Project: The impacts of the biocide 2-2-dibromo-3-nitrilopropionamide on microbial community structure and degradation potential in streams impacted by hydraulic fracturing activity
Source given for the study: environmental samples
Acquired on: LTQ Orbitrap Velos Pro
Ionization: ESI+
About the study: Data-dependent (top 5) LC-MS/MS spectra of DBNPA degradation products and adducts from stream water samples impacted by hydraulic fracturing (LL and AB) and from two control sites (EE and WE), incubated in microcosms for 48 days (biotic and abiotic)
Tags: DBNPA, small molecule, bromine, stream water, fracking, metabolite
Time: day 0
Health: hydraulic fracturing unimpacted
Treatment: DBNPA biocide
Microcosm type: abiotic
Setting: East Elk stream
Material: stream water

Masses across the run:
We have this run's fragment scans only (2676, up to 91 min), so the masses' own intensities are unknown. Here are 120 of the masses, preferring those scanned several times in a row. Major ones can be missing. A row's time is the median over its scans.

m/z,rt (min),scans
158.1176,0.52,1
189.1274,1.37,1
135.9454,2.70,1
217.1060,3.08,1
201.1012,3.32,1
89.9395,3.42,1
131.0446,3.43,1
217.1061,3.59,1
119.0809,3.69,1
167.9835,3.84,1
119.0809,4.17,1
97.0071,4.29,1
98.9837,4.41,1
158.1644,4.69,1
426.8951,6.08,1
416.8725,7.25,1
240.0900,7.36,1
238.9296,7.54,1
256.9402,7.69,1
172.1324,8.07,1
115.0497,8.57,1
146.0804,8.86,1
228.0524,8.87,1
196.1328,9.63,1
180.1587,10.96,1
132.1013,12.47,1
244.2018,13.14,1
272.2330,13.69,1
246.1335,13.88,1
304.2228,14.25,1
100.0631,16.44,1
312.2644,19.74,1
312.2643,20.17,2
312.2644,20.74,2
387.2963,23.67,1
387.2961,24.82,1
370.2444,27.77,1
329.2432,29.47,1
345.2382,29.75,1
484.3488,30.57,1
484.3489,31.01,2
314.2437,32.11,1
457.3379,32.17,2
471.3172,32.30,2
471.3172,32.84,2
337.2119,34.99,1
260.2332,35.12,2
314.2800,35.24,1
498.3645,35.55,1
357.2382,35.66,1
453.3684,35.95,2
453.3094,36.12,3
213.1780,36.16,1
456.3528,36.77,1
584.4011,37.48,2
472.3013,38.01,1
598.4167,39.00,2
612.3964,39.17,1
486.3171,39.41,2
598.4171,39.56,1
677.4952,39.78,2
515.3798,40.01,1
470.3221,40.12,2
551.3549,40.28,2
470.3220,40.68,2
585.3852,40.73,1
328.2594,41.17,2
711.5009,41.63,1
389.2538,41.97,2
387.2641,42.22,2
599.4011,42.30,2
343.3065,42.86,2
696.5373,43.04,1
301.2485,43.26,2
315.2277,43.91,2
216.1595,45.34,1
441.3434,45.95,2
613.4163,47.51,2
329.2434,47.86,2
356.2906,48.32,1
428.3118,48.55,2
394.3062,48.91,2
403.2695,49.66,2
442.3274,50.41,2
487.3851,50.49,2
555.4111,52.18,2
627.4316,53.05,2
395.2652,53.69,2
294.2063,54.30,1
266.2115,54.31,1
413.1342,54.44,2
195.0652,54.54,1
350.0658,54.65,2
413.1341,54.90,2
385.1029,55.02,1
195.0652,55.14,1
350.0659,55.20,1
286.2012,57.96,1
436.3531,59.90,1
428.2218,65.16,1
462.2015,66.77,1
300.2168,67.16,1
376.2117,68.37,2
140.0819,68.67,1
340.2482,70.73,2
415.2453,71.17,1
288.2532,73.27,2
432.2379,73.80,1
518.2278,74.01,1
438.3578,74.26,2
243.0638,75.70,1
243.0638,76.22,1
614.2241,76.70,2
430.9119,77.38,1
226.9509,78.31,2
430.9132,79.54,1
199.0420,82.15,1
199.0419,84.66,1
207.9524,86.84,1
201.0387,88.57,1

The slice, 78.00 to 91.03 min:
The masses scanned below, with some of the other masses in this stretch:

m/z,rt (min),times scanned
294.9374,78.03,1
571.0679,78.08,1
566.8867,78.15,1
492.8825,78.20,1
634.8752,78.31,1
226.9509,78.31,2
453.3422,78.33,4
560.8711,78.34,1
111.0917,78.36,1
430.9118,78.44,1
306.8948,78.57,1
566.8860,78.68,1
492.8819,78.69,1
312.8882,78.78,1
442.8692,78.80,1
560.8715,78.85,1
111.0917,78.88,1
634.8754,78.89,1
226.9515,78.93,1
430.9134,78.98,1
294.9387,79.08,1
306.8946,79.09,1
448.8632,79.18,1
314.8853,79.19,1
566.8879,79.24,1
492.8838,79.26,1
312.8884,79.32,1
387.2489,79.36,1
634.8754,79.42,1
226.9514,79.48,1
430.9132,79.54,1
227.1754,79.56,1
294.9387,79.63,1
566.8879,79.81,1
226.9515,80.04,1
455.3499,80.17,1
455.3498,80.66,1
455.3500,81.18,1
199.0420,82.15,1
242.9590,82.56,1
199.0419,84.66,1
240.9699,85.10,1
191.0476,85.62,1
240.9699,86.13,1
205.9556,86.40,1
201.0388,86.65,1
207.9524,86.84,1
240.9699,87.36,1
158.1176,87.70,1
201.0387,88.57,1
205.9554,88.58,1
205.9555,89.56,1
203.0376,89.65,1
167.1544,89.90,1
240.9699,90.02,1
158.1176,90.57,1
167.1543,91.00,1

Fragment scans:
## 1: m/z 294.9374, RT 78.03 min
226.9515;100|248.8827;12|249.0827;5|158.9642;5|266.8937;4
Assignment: Likely salt cluster ion.

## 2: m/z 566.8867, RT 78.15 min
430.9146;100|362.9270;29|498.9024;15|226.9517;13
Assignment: Likely salt cluster ion.

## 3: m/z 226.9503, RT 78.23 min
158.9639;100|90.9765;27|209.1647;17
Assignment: Likely salt cluster ion.

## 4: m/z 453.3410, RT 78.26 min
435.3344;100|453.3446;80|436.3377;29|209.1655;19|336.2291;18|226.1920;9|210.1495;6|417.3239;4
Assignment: Tentatively O=C1CCCCC(=O)NCCCCCCNC(=O)CCCCC(=O)NCCCCCCN1 (C24H44N4O4, [M+H]+). Likely class: Lactams.
Peaks:
209.1655 = C12H21N2O+
210.1495 = C12H20NO2+
226.1920 = C12H24N3O+
336.2291 = C18H30N3O3+ (loss of C6H15NO)
417.3239 = C24H41N4O2+ (loss of 2 H2O)
435.3344 = C24H43N4O3+ (loss of H2O)
453.3446 = precursor
Chance of each structure for C24H44N4O4 [M+H]+:
0.65 O=C1CCCCC(=O)NCCCCCCNC(=O)CCCCC(=O)NCCCCCCN1
0.08 O=C1CCCCCNC(=O)CCCCCNC(=O)CCCCCNC(=O)CCCCCN1
0.27 something else

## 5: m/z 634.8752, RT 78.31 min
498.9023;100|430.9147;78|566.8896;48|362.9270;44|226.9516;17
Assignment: Likely salt cluster ion.

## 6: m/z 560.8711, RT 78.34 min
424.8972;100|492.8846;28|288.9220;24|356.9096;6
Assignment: Likely inorganic or metal-containing ion.

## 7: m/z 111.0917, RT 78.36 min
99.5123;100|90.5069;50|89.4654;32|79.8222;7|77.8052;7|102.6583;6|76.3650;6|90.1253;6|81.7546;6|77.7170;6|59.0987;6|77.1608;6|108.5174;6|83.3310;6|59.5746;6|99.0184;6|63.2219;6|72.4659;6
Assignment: Ion formula probably C6H11N2+. Much of the strong signal is not assigned to this ion.

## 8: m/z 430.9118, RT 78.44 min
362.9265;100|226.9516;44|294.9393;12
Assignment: Likely salt cluster ion.

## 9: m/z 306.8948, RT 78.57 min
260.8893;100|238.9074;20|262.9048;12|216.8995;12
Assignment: Likely inorganic or metal-containing ion.

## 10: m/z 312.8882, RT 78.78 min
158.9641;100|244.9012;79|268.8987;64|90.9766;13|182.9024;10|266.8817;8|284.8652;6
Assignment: Likely inorganic or metal-containing ion.

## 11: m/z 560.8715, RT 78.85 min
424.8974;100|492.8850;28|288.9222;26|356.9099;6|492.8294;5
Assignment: Likely inorganic or metal-containing ion.

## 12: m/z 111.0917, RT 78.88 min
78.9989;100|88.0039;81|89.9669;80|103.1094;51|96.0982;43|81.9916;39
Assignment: Ion formula probably C6H11N2+. Much of the strong signal is not assigned to this ion.

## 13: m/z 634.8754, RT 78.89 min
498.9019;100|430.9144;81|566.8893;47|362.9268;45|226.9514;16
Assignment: Likely salt cluster ion.

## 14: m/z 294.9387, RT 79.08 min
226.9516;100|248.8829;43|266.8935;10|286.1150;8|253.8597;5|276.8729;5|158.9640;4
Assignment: Likely salt cluster ion.

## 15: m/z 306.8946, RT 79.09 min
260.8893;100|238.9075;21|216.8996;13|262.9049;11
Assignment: Likely inorganic or metal-containing ion.

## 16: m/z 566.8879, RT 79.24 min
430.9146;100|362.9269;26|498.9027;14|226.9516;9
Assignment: Likely salt cluster ion.

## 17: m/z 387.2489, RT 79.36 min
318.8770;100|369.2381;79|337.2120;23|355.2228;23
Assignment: Ion C19H35N2O6+, likely [M+H]+ of C19H34N2O6; structure open.
Peaks:
337.2120 = C18H29N2O4+
355.2228 = C18H31N2O5+ (loss of CH4O)
369.2381 = C19H33N2O5+ (loss of H2O)
Chance of each structure for C19H34N2O6 [M+H]+:
0.14 COC(=O)CCCCC(=O)NCCCCCCNC(=O)CCCCC(=O)O (in silico)
0.86 something else

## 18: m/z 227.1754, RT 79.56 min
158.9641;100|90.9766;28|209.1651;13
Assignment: Composition C12H23N2O2+; not identified further. This scan alone may not settle the call. Much of the strong signal is not assigned to this ion.

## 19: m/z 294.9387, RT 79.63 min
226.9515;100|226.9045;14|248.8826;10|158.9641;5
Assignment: Likely salt cluster ion.

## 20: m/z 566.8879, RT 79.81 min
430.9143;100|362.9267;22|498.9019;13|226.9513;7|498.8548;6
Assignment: Likely salt cluster ion.

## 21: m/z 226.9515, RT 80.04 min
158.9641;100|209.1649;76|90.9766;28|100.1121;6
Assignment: Likely salt cluster ion. This scan alone may not settle the call.

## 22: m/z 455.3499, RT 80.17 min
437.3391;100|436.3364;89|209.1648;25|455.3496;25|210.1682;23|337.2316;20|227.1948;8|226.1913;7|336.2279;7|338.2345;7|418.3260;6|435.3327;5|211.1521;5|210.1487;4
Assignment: Ion formula probably C24H45N4O4+. What was isolated is the M+2 isotope of that ion.

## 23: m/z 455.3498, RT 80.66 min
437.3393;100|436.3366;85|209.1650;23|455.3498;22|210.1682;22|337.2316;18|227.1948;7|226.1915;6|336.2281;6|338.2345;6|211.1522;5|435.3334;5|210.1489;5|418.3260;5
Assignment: Ion formula probably C24H45N4O4+. What was isolated is the M+2 isotope of that ion.

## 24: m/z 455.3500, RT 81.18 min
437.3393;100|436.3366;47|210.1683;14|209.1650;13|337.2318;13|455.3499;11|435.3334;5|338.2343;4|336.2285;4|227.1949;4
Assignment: Ion formula probably C24H45N4O4+. What was isolated is the M+2 isotope of that ion.

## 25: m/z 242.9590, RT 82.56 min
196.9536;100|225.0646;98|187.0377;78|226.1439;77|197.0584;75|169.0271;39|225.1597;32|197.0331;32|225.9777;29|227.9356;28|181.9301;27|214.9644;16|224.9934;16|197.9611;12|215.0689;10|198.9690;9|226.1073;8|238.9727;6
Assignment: Reads as iron adduct ion (FeC4H10NO5Cl+).

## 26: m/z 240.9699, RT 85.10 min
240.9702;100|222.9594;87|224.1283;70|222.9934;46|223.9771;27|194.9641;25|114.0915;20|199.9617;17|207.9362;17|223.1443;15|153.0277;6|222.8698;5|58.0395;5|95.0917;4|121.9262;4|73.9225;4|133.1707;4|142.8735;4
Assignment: Likely inorganic or metal-containing ion.

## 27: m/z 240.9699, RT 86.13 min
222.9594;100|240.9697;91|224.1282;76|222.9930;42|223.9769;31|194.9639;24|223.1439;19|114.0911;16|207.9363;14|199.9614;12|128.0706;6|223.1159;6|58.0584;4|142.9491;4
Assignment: Likely inorganic or metal-containing ion. This scan alone may not settle the call.

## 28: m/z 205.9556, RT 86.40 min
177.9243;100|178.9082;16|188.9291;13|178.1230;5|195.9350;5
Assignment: Likely inorganic or metal-containing ion.

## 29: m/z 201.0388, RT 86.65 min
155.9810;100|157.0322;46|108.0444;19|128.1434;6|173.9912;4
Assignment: Neutral losses: C2H7N to 155.9810. Formula: undetermined. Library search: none.

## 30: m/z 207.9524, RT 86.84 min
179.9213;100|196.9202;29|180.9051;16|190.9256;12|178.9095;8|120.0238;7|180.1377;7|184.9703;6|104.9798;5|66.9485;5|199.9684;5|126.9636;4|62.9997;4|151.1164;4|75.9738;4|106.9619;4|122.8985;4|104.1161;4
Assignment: Neutral losses: NH3 to 190.9256, C2H4 to 179.9213. Formula: undetermined. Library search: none.

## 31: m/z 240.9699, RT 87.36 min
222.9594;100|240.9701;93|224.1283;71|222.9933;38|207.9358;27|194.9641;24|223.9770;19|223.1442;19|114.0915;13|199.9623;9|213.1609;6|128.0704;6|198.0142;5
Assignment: Likely inorganic or metal-containing ion. This scan alone may not settle the call.

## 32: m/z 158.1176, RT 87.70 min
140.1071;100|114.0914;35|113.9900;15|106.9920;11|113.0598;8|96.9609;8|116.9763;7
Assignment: Ion formula probably C8H16NO2+. The call may need more than this one scan.
Peaks:
113.0598 = C6H9O2+ (loss of C2H7N)
114.0914 = C6H12NO+ (loss of C2H4O)
140.1071 = C8H14NO+ (loss of H2O)

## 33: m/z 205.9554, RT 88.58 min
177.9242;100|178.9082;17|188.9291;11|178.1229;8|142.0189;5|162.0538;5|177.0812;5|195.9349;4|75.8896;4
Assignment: Likely inorganic or metal-containing ion.

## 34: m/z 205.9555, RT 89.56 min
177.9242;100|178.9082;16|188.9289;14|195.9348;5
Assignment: Likely inorganic or metal-containing ion.

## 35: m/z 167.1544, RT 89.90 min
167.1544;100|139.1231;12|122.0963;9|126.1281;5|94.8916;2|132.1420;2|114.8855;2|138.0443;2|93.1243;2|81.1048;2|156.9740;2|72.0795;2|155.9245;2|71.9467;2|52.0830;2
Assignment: Ion formula probably C10H19N2+.
Peaks:
122.0963 = C8H12N+ (loss of C2H7N)
126.1281 = C8H16N+ (loss of C2H3N)
139.1231 = C8H15N2+ (loss of C2H4)
167.1544 = precursor

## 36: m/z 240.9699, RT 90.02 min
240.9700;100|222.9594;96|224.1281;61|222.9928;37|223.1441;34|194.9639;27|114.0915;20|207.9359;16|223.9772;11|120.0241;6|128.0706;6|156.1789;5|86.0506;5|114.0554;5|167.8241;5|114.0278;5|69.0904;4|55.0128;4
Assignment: Likely inorganic or metal-containing ion. This scan alone may not settle the call.

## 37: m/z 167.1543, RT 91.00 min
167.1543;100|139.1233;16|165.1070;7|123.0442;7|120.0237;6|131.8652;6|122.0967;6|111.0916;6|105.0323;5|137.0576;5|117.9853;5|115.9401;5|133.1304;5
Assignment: Ion formula probably C10H19N2+.

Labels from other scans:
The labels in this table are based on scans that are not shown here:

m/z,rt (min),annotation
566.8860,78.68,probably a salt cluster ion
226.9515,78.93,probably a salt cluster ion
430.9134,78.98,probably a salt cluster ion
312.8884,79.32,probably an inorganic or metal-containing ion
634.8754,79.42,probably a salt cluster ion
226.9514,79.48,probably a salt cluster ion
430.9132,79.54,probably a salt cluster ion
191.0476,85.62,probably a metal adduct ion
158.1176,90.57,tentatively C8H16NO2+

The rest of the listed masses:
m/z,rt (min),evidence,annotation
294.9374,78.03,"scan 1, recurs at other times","probably a salt cluster ion (perhaps background, or a peak's tail)"
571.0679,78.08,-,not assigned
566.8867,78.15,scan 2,probably a salt cluster ion
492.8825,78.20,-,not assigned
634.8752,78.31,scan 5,probably a salt cluster ion
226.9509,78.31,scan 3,probably a salt cluster ion
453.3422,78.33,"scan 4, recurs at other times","tentatively O=C1CCCCC(=O)NCCCCCCNC(=O)CCCCC(=O)NCCCCCCN1, C24H44N4O4 [M+H]+, usually a lab contaminant (perhaps background, or a peak's tail)"
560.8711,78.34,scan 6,probably an inorganic or metal-containing ion
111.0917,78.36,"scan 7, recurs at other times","tentatively C6H11N2+ (the spectrum may be mixed) (perhaps background, or a peak's tail)"
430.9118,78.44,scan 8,probably a salt cluster ion
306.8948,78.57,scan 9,probably an inorganic or metal-containing ion
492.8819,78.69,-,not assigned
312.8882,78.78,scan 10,probably an inorganic or metal-containing ion
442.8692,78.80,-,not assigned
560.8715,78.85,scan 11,probably an inorganic or metal-containing ion
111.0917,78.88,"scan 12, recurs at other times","tentatively C6H11N2+ (the spectrum may be mixed) (perhaps background, or a peak's tail)"
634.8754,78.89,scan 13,probably a salt cluster ion
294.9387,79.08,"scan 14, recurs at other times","probably a salt cluster ion (perhaps background, or a peak's tail)"
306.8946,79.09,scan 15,probably an inorganic or metal-containing ion
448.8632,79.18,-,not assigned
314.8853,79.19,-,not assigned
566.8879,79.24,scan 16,probably a salt cluster ion
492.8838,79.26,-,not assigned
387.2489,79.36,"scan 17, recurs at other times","probably C19H34N2O6 [M+H]+ (perhaps background, or a peak's tail)"
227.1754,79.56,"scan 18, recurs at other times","probably C12H23N2O2+ (the spectrum may be mixed) (perhaps background, or a peak's tail)"
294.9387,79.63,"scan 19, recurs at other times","probably a salt cluster ion (perhaps background, or a peak's tail)"
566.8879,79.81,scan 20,probably a salt cluster ion
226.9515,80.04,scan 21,probably a salt cluster ion
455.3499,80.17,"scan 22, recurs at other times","perhaps an isotope peak of C24H45N4O4+ (perhaps background, or a peak's tail)"
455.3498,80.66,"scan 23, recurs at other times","perhaps an isotope peak of C24H45N4O4+ (perhaps background, or a peak's tail)"
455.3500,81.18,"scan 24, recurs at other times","perhaps an isotope peak of C24H45N4O4+ (perhaps background, or a peak's tail)"
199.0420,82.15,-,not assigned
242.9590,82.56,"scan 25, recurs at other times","probably an iron adduct ion (perhaps background, or a peak's tail)"
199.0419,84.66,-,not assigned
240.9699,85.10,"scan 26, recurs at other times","probably an inorganic or metal-containing ion (perhaps background, or a peak's tail)"
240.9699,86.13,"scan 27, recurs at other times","probably an inorganic or metal-containing ion (perhaps background, or a peak's tail)"
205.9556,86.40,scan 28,probably an inorganic or metal-containing ion
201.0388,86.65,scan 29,not assigned
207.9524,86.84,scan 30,not assigned
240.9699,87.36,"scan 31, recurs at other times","probably an inorganic or metal-containing ion (perhaps background, or a peak's tail)"
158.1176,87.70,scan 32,tentatively C8H16NO2+
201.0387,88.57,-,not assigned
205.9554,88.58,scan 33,probably an inorganic or metal-containing ion
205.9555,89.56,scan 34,probably an inorganic or metal-containing ion
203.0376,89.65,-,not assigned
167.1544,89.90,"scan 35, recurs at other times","tentatively C10H19N2+ (perhaps background, or a peak's tail)"
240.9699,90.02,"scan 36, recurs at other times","probably an inorganic or metal-containing ion (perhaps background, or a peak's tail)"
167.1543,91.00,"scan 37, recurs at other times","tentatively C10H19N2+ (perhaps background, or a peak's tail)"